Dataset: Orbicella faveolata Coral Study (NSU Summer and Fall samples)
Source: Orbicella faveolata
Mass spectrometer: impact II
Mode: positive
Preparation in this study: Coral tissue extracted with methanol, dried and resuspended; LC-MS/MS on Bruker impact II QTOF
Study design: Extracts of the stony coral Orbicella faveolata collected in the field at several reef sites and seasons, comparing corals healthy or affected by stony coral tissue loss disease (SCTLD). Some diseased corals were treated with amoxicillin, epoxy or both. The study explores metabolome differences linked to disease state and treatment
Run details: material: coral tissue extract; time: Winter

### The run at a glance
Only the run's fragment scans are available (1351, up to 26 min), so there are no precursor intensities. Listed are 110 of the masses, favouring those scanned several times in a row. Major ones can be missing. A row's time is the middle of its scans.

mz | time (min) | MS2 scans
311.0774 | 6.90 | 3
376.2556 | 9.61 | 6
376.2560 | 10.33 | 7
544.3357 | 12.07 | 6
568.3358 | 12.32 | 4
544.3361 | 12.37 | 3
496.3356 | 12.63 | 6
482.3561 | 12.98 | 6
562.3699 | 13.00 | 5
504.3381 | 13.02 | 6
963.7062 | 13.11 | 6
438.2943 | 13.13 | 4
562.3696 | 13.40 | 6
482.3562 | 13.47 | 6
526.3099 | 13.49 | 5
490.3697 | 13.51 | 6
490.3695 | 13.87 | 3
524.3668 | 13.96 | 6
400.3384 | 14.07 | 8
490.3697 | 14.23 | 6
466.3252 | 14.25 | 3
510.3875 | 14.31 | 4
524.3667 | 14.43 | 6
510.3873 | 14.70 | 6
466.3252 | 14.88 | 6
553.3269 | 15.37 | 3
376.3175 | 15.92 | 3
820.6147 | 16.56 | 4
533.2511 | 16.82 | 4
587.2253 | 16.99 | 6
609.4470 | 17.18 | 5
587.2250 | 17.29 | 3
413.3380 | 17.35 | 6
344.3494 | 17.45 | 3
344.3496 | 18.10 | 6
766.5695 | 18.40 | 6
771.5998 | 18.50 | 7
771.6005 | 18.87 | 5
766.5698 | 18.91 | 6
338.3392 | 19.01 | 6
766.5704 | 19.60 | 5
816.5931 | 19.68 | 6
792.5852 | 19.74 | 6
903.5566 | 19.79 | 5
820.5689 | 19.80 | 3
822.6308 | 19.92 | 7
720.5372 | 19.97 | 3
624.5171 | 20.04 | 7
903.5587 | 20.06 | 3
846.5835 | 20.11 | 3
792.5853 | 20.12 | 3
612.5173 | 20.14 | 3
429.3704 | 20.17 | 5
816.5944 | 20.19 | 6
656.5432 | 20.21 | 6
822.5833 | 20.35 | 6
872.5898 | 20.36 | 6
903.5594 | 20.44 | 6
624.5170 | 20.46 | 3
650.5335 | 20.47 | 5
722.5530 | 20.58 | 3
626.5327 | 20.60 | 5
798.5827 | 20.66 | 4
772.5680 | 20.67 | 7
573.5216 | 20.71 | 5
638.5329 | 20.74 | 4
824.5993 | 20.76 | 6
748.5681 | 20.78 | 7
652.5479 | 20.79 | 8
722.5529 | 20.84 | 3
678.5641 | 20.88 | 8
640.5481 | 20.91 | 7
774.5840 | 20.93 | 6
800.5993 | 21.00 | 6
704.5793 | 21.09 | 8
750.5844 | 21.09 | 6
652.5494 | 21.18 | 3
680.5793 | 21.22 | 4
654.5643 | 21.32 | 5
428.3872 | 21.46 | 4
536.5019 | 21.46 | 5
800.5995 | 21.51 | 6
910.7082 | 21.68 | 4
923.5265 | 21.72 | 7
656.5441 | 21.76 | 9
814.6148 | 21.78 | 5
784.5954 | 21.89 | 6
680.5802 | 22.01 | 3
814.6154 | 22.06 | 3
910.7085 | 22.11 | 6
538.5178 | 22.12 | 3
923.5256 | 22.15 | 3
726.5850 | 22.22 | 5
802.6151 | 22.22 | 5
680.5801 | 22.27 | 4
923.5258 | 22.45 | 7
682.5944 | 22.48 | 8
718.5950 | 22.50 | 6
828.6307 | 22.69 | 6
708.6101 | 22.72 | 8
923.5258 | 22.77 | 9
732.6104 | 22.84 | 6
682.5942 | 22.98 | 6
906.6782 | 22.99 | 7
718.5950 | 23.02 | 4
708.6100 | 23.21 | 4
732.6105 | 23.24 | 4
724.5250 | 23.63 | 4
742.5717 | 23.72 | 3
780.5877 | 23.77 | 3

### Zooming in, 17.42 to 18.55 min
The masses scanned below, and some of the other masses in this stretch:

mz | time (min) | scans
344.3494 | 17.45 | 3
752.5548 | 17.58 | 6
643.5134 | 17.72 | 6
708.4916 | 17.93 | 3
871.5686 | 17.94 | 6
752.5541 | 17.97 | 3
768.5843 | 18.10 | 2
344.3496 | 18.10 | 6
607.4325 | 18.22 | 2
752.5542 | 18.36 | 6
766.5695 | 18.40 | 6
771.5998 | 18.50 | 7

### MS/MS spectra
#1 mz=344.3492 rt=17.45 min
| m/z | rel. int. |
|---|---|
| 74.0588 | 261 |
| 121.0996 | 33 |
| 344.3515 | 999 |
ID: Best ion formula, uncertain: C21H46NO2+. This scan alone may not settle the call. Estimated probability 0.71.
Peaks:
  m/z 74.0588 C3H8NO+
  m/z 121.0996 C9H13+
  m/z 344.3515 C21H46NO2+ precursor

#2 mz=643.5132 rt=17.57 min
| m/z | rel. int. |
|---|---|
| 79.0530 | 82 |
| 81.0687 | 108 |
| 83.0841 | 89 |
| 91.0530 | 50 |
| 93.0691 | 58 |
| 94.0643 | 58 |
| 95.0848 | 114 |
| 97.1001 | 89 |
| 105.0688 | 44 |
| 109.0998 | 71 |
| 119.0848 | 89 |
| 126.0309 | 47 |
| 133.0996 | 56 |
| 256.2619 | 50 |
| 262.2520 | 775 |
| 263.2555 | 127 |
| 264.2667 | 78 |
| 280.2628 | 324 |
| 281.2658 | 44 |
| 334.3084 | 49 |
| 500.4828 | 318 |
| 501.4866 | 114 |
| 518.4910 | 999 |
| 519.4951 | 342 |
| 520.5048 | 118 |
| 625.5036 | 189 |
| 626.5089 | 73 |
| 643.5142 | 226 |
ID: Best ion formula, uncertain: C36H72N2O5P+. Estimated probability 0.73.
Peaks:
  m/z 79.0530 C6H7+
  m/z 81.0687 C6H9+
  m/z 83.0841 C6H11+
  m/z 91.0530 C7H7+
  m/z 93.0691 C7H9+
  m/z 94.0643 C6H8N+
  m/z 95.0848 C7H11+
  m/z 97.1001 C7H13+
  m/z 105.0688 C8H9+
  m/z 109.0998 C8H13+
  m/z 119.0848 C9H11+
  m/z 126.0309 C2H9NO3P+
  m/z 133.0996 C10H13+
  m/z 256.2619 C16H34NO+
  m/z 262.2520 C18H32N+
  m/z 264.2667 C18H34N+
  m/z 280.2628 C18H34NO+
  m/z 334.3084 C22H40NO+
  m/z 500.4828 C34H62NO+
  m/z 518.4910 C34H64NO2+
  m/z 520.5048 C34H66NO2+
  m/z 625.5036 C36H70N2O4P+
  m/z 643.5142 C36H72N2O5P+ precursor
Possible structures for C36H71N2O5P [M+H]+ (probability):
  CCCCCCCCCC=CCCC=CC(O)C(COP(=O)(O)CCN)NC(=O)CCCCCCCCCCCCCCC (0.57)
  other (0.43)

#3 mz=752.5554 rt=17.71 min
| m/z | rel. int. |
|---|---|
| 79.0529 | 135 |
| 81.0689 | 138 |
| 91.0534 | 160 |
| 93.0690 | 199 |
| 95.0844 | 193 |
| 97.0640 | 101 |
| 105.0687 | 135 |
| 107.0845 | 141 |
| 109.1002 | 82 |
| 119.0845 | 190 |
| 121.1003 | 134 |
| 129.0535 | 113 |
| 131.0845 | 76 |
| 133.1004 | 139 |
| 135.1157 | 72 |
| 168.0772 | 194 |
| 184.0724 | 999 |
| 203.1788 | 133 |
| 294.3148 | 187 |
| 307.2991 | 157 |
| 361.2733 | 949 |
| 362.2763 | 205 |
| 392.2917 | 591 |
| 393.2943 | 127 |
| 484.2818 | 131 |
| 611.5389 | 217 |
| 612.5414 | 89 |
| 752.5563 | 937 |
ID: Composition C43H79NO7P+; not identified further. Estimated probability 1.00. Likely class: Glycerophospholipids.
Peaks:
  m/z 79.0529 C6H7+
  m/z 81.0689 C6H9+
  m/z 91.0534 C7H7+
  m/z 93.0690 C7H9+
  m/z 95.0844 C7H11+
  m/z 97.0640 C6H9O+
  m/z 105.0687 C8H9+
  m/z 107.0845 C8H11+
  m/z 109.1002 C8H13+
  m/z 119.0845 C9H11+
  m/z 121.1003 C9H13+
  m/z 129.0535 C6H9O3+
  m/z 131.0845 C10H11+
  m/z 133.1004 C10H13+
  m/z 135.1157 C10H15+
  m/z 168.0772 C5H15NO3P+
  m/z 203.1788 C15H23+
  m/z 294.3148 C20H40N+
  m/z 307.2991 C21H39O+
  m/z 484.2818 C25H43NO6P+
  m/z 611.5389 C41H71O3+
  m/z 752.5563 C43H79NO7P+ precursor

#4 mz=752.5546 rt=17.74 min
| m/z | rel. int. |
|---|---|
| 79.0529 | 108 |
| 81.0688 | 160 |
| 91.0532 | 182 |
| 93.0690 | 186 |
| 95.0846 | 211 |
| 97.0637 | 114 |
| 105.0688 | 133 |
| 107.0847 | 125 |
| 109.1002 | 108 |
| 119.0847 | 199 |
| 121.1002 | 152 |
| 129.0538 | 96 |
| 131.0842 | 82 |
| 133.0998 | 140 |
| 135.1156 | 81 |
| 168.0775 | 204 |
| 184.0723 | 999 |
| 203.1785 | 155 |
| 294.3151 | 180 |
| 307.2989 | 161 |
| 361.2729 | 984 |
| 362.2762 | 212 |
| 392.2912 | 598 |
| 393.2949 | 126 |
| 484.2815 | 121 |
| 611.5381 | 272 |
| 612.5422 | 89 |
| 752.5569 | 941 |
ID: Composition C43H79NO7P+; not identified further. Estimated probability 1.00. Likely class: Glycerophospholipids.
Peaks:
  m/z 79.0529 C6H7+
  m/z 81.0688 C6H9+
  m/z 91.0532 C7H7+
  m/z 93.0690 C7H9+
  m/z 95.0846 C7H11+
  m/z 97.0637 C6H9O+
  m/z 105.0688 C8H9+
  m/z 107.0847 C8H11+
  m/z 109.1002 C8H13+
  m/z 119.0847 C9H11+
  m/z 121.1002 C9H13+
  m/z 129.0538 C6H9O3+
  m/z 131.0842 C10H11+
  m/z 133.0998 C10H13+
  m/z 135.1156 C10H15+
  m/z 168.0775 C5H15NO3P+
  m/z 203.1785 C15H23+
  m/z 294.3151 C20H40N+
  m/z 307.2989 C21H39O+
  m/z 361.2729 C23H37O3+
  m/z 484.2815 C25H43NO6P+
  m/z 611.5381 C41H71O3+
  m/z 752.5569 C43H79NO7P+ precursor

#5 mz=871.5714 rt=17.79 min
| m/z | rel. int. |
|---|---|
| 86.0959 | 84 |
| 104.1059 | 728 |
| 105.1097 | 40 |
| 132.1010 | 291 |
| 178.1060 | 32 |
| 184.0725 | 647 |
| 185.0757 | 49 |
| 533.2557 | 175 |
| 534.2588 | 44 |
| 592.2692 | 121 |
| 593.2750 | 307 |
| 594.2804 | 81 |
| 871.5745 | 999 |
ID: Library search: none. No confident formula. Small ions: 104.1059 C5H14NO+, 86.0959 C5H12N+.

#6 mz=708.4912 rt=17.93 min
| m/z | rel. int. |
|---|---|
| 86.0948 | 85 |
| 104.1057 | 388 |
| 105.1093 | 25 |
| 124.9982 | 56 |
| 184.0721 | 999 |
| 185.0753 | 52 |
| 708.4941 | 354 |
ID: ether phosphatidylcholine; PC O-32:6; C40H70NO7P; [M+H]+.
Peaks:
  m/z 86.0948 C5H12N+
  m/z 104.1057 C5H14NO+
  m/z 124.9982 C2H6O4P+
  m/z 708.4941 C40H71NO7P+ precursor

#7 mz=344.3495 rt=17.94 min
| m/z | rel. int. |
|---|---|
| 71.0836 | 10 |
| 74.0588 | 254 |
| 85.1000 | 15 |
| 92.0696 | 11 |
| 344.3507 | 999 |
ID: Likely formula C21H45NO2 ([M+H]+, ion C21H46NO2+). Estimated probability 0.99.
Peaks:
  m/z 74.0588 C3H8NO+
  m/z 85.1000 C6H13+
  m/z 92.0696 C3H10NO2+
  m/z 344.3507 C21H46NO2+ precursor
Possible structures for C21H45NO2 [M+H]+ (probability):
  1-amino-3-octadecoxypropan-2-ol, CCCCCCCCCCCCCCCCCCOCC(O)CN (0.11)
  2-amino-3-octadecoxypropan-1-ol, CCCCCCCCCCCCCCCCCCOCC(N)CO (0.04)
  other (0.85)

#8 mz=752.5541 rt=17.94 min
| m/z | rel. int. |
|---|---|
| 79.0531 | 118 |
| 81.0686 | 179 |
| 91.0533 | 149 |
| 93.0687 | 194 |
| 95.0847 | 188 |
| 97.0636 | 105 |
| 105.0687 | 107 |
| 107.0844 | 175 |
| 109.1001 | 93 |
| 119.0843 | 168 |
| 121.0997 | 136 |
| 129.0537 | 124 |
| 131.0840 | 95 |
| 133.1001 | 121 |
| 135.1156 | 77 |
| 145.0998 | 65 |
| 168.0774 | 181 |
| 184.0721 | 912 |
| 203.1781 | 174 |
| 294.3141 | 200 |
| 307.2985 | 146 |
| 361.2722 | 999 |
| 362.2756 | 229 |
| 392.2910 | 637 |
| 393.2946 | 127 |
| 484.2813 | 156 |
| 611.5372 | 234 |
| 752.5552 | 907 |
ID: Composition C43H79NO7P+; not identified further. Estimated probability 1.00. Likely class: Glycerophospholipids.
Peaks:
  m/z 79.0531 C6H7+
  m/z 81.0686 C6H9+
  m/z 91.0533 C7H7+
  m/z 93.0687 C7H9+
  m/z 95.0847 C7H11+
  m/z 97.0636 C6H9O+
  m/z 105.0687 C8H9+
  m/z 107.0844 C8H11+
  m/z 109.1001 C8H13+
  m/z 119.0843 C9H11+
  m/z 121.0997 C9H13+
  m/z 129.0537 C6H9O3+
  m/z 131.0840 C10H11+
  m/z 133.1001 C10H13+
  m/z 135.1156 C10H15+
  m/z 145.0998 C11H13+
  m/z 168.0774 C5H15NO3P+
  m/z 203.1781 C15H23+
  m/z 294.3141 C20H40N+
  m/z 307.2985 C21H39O+
  m/z 361.2722 C23H37O3+
  m/z 484.2813 C25H43NO6P+
  m/z 611.5372 C41H71O3+
  m/z 752.5552 C43H79NO7P+ precursor

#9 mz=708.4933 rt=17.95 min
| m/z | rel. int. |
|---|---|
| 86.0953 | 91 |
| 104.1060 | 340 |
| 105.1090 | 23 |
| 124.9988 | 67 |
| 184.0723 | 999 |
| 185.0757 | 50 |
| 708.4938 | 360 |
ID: Lipid: PC O-32:6 (C40H70NO7P, [M+H]+).
Peaks:
  m/z 86.0953 C5H12N+
  m/z 104.1060 C5H14NO+
  m/z 124.9988 C2H6O4P+
  m/z 708.4938 C40H71NO7P+ precursor

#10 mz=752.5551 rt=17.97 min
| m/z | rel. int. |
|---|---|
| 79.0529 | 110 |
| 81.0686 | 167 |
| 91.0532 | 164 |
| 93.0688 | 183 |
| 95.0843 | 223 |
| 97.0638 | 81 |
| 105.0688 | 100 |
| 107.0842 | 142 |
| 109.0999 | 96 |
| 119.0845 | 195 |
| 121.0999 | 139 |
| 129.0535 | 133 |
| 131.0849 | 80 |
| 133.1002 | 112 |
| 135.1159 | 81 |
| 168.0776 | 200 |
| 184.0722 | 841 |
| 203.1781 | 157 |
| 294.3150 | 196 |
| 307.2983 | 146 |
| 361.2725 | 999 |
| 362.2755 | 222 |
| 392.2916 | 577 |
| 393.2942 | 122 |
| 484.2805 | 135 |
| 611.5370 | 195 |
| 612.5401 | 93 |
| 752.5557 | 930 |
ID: Composition C43H79NO7P+; not identified further. Estimated probability 1.00. Likely class: Glycerophospholipids.
Peaks:
  m/z 79.0529 C6H7+
  m/z 81.0686 C6H9+
  m/z 91.0532 C7H7+
  m/z 93.0688 C7H9+
  m/z 95.0843 C7H11+
  m/z 97.0638 C6H9O+
  m/z 105.0688 C8H9+
  m/z 107.0842 C8H11+
  m/z 109.0999 C8H13+
  m/z 119.0845 C9H11+
  m/z 121.0999 C9H13+
  m/z 129.0535 C6H9O3+
  m/z 131.0849 C10H11+
  m/z 133.1002 C10H13+
  m/z 135.1159 C10H15+
  m/z 168.0776 C5H15NO3P+
  m/z 203.1781 C15H23+
  m/z 294.3150 C20H40N+
  m/z 307.2983 C21H39O+
  m/z 361.2725 C23H37O3+
  m/z 484.2805 C25H43NO6P+
  m/z 611.5370 C41H71O3+
  m/z 752.5557 C43H79NO7P+ precursor

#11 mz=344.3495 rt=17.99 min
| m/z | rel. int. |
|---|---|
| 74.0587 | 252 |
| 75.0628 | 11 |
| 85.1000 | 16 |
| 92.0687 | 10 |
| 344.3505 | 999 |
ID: Likely formula C21H45NO2 ([M+H]+, ion C21H46NO2+). Estimated probability 0.99.
Peaks:
  m/z 74.0587 C3H8NO+
  m/z 85.1000 C6H13+
  m/z 92.0687 C3H10NO2+
  m/z 344.3505 C21H46NO2+ precursor
Possible structures for C21H45NO2 [M+H]+ (probability):
  1-amino-3-octadecoxypropan-2-ol, CCCCCCCCCCCCCCCCCCOCC(O)CN (0.11)
  2-amino-3-octadecoxypropan-1-ol, CCCCCCCCCCCCCCCCCCOCC(N)CO (0.04)
  other (0.85)

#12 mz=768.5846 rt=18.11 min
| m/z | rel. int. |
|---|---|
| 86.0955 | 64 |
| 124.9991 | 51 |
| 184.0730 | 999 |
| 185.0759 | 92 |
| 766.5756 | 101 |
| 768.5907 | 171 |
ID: ether phosphatidylcholine; PC O-36:4; C44H82NO7P; [M+H]+. Only the total of carbons and double bonds is known.
Peaks:
  m/z 86.0955 C5H12N+
  m/z 124.9991 C2H6O4P+
  m/z 768.5907 C44H83NO7P+ precursor

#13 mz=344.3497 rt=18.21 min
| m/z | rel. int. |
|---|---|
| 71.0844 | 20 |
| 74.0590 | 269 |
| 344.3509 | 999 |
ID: Likely formula C21H45NO2 ([M+H]+, ion C21H46NO2+). Estimated probability 0.99.
Peaks:
  m/z 71.0844 C5H11+
  m/z 74.0590 C3H8NO+
  m/z 344.3509 C21H46NO2+ precursor
Possible structures for C21H45NO2 [M+H]+ (probability):
  1-amino-3-octadecoxypropan-2-ol, CCCCCCCCCCCCCCCCCCOCC(O)CN (0.11)
  2-amino-3-octadecoxypropan-1-ol, CCCCCCCCCCCCCCCCCCOCC(N)CO (0.04)
  other (0.85)

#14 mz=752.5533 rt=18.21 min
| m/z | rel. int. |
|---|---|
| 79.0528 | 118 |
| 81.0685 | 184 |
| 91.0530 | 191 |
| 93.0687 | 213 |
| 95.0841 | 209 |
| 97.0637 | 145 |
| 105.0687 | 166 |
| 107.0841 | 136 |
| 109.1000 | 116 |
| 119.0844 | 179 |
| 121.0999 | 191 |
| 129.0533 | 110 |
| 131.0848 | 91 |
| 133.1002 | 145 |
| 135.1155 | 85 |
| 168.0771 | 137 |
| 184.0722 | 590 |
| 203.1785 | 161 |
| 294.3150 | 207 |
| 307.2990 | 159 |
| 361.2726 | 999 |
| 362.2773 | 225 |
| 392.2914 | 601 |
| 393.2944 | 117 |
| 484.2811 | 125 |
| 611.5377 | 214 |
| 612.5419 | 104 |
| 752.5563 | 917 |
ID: Composition C43H79NO7P+; not identified further. Estimated probability 1.00. Likely class: Glycerophospholipids.
Peaks:
  m/z 79.0528 C6H7+
  m/z 81.0685 C6H9+
  m/z 91.0530 C7H7+
  m/z 93.0687 C7H9+
  m/z 95.0841 C7H11+
  m/z 97.0637 C6H9O+
  m/z 105.0687 C8H9+
  m/z 107.0841 C8H11+
  m/z 109.1000 C8H13+
  m/z 119.0844 C9H11+
  m/z 121.0999 C9H13+
  m/z 129.0533 C6H9O3+
  m/z 131.0848 C10H11+
  m/z 133.1002 C10H13+
  m/z 135.1155 C10H15+
  m/z 168.0771 C5H15NO3P+
  m/z 203.1785 C15H23+
  m/z 294.3150 C20H40N+
  m/z 307.2990 C21H39O+
  m/z 361.2726 C23H37O3+
  m/z 484.2811 C25H43NO6P+
  m/z 611.5377 C41H71O3+
  m/z 752.5563 C43H79NO7P+ precursor

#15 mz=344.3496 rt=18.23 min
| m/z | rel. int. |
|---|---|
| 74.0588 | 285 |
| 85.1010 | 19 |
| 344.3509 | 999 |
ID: Likely formula C21H45NO2 ([M+H]+, ion C21H46NO2+). Estimated probability 0.99.
Peaks:
  m/z 74.0588 C3H8NO+
  m/z 85.1010 C6H13+
  m/z 344.3509 C21H46NO2+ precursor
Possible structures for C21H45NO2 [M+H]+ (probability):
  1-amino-3-octadecoxypropan-2-ol, CCCCCCCCCCCCCCCCCCOCC(O)CN (0.11)
  2-amino-3-octadecoxypropan-1-ol, CCCCCCCCCCCCCCCCCCOCC(N)CO (0.04)
  other (0.85)

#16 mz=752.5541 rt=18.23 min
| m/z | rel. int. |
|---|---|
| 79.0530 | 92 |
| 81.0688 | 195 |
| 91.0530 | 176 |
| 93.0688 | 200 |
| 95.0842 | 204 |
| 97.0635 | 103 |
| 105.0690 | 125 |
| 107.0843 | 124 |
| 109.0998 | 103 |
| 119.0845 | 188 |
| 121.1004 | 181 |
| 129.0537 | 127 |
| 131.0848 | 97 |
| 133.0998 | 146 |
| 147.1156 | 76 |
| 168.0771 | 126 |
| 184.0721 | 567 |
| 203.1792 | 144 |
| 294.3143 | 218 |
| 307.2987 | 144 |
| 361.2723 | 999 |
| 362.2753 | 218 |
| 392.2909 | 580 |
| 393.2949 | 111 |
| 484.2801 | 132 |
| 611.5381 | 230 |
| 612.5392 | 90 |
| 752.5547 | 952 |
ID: Composition C43H79NO7P+; not identified further. Estimated probability 1.00. Likely class: Glycerophospholipids.
Peaks:
  m/z 79.0530 C6H7+
  m/z 81.0688 C6H9+
  m/z 91.0530 C7H7+
  m/z 93.0688 C7H9+
  m/z 95.0842 C7H11+
  m/z 97.0635 C6H9O+
  m/z 105.0690 C8H9+
  m/z 107.0843 C8H11+
  m/z 109.0998 C8H13+
  m/z 119.0845 C9H11+
  m/z 121.1004 C9H13+
  m/z 129.0537 C6H9O3+
  m/z 131.0848 C10H11+
  m/z 133.0998 C10H13+
  m/z 147.1156 C11H15+
  m/z 168.0771 C5H15NO3P+
  m/z 203.1792 C15H23+
  m/z 294.3143 C20H40N+
  m/z 307.2987 C21H39O+
  m/z 361.2723 C23H37O3+
  m/z 484.2801 C25H43NO6P+
  m/z 611.5381 C41H71O3+
  m/z 752.5547 C43H79NO7P+ precursor

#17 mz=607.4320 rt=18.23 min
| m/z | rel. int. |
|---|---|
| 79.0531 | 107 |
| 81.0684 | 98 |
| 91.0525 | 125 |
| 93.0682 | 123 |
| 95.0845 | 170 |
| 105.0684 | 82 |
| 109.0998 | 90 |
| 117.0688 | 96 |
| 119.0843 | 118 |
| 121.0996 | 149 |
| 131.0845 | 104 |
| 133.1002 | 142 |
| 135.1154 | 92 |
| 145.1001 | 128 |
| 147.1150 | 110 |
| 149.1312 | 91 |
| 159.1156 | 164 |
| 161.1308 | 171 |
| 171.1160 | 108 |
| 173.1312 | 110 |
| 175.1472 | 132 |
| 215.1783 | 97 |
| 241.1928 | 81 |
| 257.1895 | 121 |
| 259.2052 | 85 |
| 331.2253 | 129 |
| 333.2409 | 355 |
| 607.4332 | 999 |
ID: Best ion formula, uncertain: C39H59O5+.
Peaks:
  m/z 79.0531 C6H7+
  m/z 81.0684 C6H9+
  m/z 91.0525 C7H7+
  m/z 93.0682 C7H9+
  m/z 95.0845 C7H11+
  m/z 105.0684 C8H9+
  m/z 109.0998 C8H13+
  m/z 117.0688 C9H9+
  m/z 119.0843 C9H11+
  m/z 121.0996 C9H13+
  m/z 131.0845 C10H11+
  m/z 133.1002 C10H13+
  m/z 135.1154 C10H15+
  m/z 145.1001 C11H13+
  m/z 147.1150 C11H15+
  m/z 149.1312 C11H17+
  m/z 159.1156 C12H15+
  m/z 161.1308 C12H17+
  m/z 171.1160 C13H15+
  m/z 173.1312 C13H17+
  m/z 175.1472 C13H19+
  m/z 215.1783 C16H23+
  m/z 241.1928 C18H25+
  m/z 257.1895 C18H25O+
  m/z 259.2052 C18H27O+
  m/z 331.2253 C21H31O3+
  m/z 333.2409 C21H33O3+
  m/z 607.4332 C39H59O5+ precursor

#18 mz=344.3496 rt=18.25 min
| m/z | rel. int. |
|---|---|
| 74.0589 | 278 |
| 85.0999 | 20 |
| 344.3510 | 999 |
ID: Likely formula C21H45NO2 ([M+H]+, ion C21H46NO2+). Estimated probability 0.99.
Peaks:
  m/z 74.0589 C3H8NO+
  m/z 85.0999 C6H13+
  m/z 344.3510 C21H46NO2+ precursor
Possible structures for C21H45NO2 [M+H]+ (probability):
  1-amino-3-octadecoxypropan-2-ol, CCCCCCCCCCCCCCCCCCOCC(O)CN (0.11)
  2-amino-3-octadecoxypropan-1-ol, CCCCCCCCCCCCCCCCCCOCC(N)CO (0.04)
  other (0.85)

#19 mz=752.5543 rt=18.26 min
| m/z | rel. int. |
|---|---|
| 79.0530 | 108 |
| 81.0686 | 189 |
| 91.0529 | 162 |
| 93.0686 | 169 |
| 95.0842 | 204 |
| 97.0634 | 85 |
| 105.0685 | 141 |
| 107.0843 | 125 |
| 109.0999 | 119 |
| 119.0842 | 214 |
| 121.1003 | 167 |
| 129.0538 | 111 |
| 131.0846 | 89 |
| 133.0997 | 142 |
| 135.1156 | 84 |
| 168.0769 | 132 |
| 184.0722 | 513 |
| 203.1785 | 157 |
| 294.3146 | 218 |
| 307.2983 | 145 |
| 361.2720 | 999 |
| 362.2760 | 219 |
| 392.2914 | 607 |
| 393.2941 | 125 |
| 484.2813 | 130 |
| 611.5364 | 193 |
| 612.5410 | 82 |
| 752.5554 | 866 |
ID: Composition C43H79NO7P+; not identified further. Estimated probability 1.00. Likely class: Glycerophospholipids.
Peaks:
  m/z 79.0530 C6H7+
  m/z 81.0686 C6H9+
  m/z 91.0529 C7H7+
  m/z 93.0686 C7H9+
  m/z 95.0842 C7H11+
  m/z 97.0634 C6H9O+
  m/z 105.0685 C8H9+
  m/z 107.0843 C8H11+
  m/z 109.0999 C8H13+
  m/z 119.0842 C9H11+
  m/z 121.1003 C9H13+
  m/z 129.0538 C6H9O3+
  m/z 131.0846 C10H11+
  m/z 133.0997 C10H13+
  m/z 135.1156 C10H15+
  m/z 168.0769 C5H15NO3P+
  m/z 203.1785 C15H23+
  m/z 294.3146 C20H40N+
  m/z 307.2983 C21H39O+
  m/z 361.2720 C23H37O3+
  m/z 484.2813 C25H43NO6P+
  m/z 611.5364 C41H71O3+
  m/z 752.5554 C43H79NO7P+ precursor

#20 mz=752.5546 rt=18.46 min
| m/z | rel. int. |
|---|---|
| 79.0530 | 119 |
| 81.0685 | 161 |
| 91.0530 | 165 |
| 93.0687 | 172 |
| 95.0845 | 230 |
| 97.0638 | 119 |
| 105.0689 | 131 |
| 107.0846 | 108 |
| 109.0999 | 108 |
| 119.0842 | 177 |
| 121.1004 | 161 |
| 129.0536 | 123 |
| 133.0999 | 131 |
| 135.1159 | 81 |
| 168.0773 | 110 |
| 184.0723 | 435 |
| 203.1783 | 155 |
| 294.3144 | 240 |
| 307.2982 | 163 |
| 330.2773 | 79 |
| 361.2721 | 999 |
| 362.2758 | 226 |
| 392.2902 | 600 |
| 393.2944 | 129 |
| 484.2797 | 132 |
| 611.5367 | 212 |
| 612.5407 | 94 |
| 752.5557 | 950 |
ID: Composition C43H79NO7P+; not identified further. Estimated probability 1.00.
Peaks:
  m/z 79.0530 C6H7+
  m/z 81.0685 C6H9+
  m/z 91.0530 C7H7+
  m/z 93.0687 C7H9+
  m/z 95.0845 C7H11+
  m/z 97.0638 C6H9O+
  m/z 105.0689 C8H9+
  m/z 107.0846 C8H11+
  m/z 109.0999 C8H13+
  m/z 119.0842 C9H11+
  m/z 121.1004 C9H13+
  m/z 129.0536 C6H9O3+
  m/z 133.0999 C10H13+
  m/z 135.1159 C10H15+
  m/z 168.0773 C5H15NO3P+
  m/z 203.1783 C15H23+
  m/z 294.3144 C20H40N+
  m/z 307.2982 C21H39O+
  m/z 330.2773 C22H36NO+
  m/z 361.2721 C23H37O3+
  m/z 484.2797 C25H43NO6P+
  m/z 611.5367 C41H71O3+
  m/z 752.5557 C43H79NO7P+ precursor

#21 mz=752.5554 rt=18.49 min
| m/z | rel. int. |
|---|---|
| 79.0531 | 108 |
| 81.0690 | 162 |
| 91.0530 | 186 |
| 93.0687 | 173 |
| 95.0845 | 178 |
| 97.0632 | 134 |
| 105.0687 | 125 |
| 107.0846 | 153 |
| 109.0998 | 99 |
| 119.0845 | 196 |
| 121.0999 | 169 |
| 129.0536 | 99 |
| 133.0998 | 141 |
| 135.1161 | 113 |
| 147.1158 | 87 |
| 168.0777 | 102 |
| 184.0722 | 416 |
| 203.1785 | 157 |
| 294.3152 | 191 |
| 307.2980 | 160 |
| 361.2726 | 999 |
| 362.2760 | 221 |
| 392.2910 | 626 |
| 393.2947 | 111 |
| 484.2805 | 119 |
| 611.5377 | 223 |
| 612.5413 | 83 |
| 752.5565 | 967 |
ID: Composition C43H79NO7P+; not identified further. Estimated probability 1.00.
Peaks:
  m/z 79.0531 C6H7+
  m/z 81.0690 C6H9+
  m/z 91.0530 C7H7+
  m/z 93.0687 C7H9+
  m/z 95.0845 C7H11+
  m/z 97.0632 C6H9O+
  m/z 105.0687 C8H9+
  m/z 107.0846 C8H11+
  m/z 109.0998 C8H13+
  m/z 119.0845 C9H11+
  m/z 121.0999 C9H13+
  m/z 129.0536 C6H9O3+
  m/z 133.0998 C10H13+
  m/z 135.1161 C10H15+
  m/z 147.1158 C11H15+
  m/z 168.0777 C5H15NO3P+
  m/z 203.1785 C15H23+
  m/z 294.3152 C20H40N+
  m/z 307.2980 C21H39O+
  m/z 361.2726 C23H37O3+
  m/z 484.2805 C25H43NO6P+
  m/z 611.5377 C41H71O3+
  m/z 752.5565 C43H79NO7P+ precursor

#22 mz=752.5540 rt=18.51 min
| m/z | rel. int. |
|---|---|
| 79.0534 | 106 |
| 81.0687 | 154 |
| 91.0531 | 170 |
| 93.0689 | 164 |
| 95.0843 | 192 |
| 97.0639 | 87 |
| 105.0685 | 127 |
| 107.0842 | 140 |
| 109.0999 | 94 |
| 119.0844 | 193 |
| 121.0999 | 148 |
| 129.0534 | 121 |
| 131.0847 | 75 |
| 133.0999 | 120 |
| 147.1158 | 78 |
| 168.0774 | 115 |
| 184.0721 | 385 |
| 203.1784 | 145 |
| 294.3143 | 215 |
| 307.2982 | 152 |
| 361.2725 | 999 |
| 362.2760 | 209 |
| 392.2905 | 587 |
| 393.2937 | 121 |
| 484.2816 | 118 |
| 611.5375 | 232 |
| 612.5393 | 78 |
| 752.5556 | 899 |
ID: Composition C43H79NO7P+; not identified further. Estimated probability 1.00.
Peaks:
  m/z 79.0534 C6H7+
  m/z 81.0687 C6H9+
  m/z 91.0531 C7H7+
  m/z 93.0689 C7H9+
  m/z 95.0843 C7H11+
  m/z 97.0639 C6H9O+
  m/z 105.0685 C8H9+
  m/z 107.0842 C8H11+
  m/z 109.0999 C8H13+
  m/z 119.0844 C9H11+
  m/z 121.0999 C9H13+
  m/z 129.0534 C6H9O3+
  m/z 131.0847 C10H11+
  m/z 133.0999 C10H13+
  m/z 147.1158 C11H15+
  m/z 168.0774 C5H15NO3P+
  m/z 203.1784 C15H23+
  m/z 294.3143 C20H40N+
  m/z 307.2982 C21H39O+
  m/z 361.2725 C23H37O3+
  m/z 484.2816 C25H43NO6P+
  m/z 611.5375 C41H71O3+
  m/z 752.5556 C43H79NO7P+ precursor

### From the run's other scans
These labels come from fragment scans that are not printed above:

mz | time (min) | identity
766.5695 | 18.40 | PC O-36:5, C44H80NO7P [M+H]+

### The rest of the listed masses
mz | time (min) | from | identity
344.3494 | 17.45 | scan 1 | tentatively C21H46NO2+
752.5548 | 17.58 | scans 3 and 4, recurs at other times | C43H79NO7P+ (perhaps background, or a peak's tail)
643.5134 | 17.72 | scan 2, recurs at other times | tentatively C36H72N2O5P+ (perhaps background, or a peak's tail)
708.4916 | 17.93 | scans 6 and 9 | PC O-32:6, C40H70NO7P [M+H]+
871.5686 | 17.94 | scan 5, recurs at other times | not assigned (perhaps background, or a peak's tail)
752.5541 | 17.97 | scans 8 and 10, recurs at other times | C43H79NO7P+ (perhaps background, or a peak's tail)
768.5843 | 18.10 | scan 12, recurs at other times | PC O-36:4, C44H82NO7P [M+H]+ (perhaps background, or a peak's tail)
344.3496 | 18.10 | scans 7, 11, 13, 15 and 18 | probably C21H45NO2 [M+H]+
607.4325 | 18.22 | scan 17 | tentatively C39H59O5+
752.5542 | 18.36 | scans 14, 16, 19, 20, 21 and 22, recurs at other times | C43H79NO7P+ (perhaps background, or a peak's tail)
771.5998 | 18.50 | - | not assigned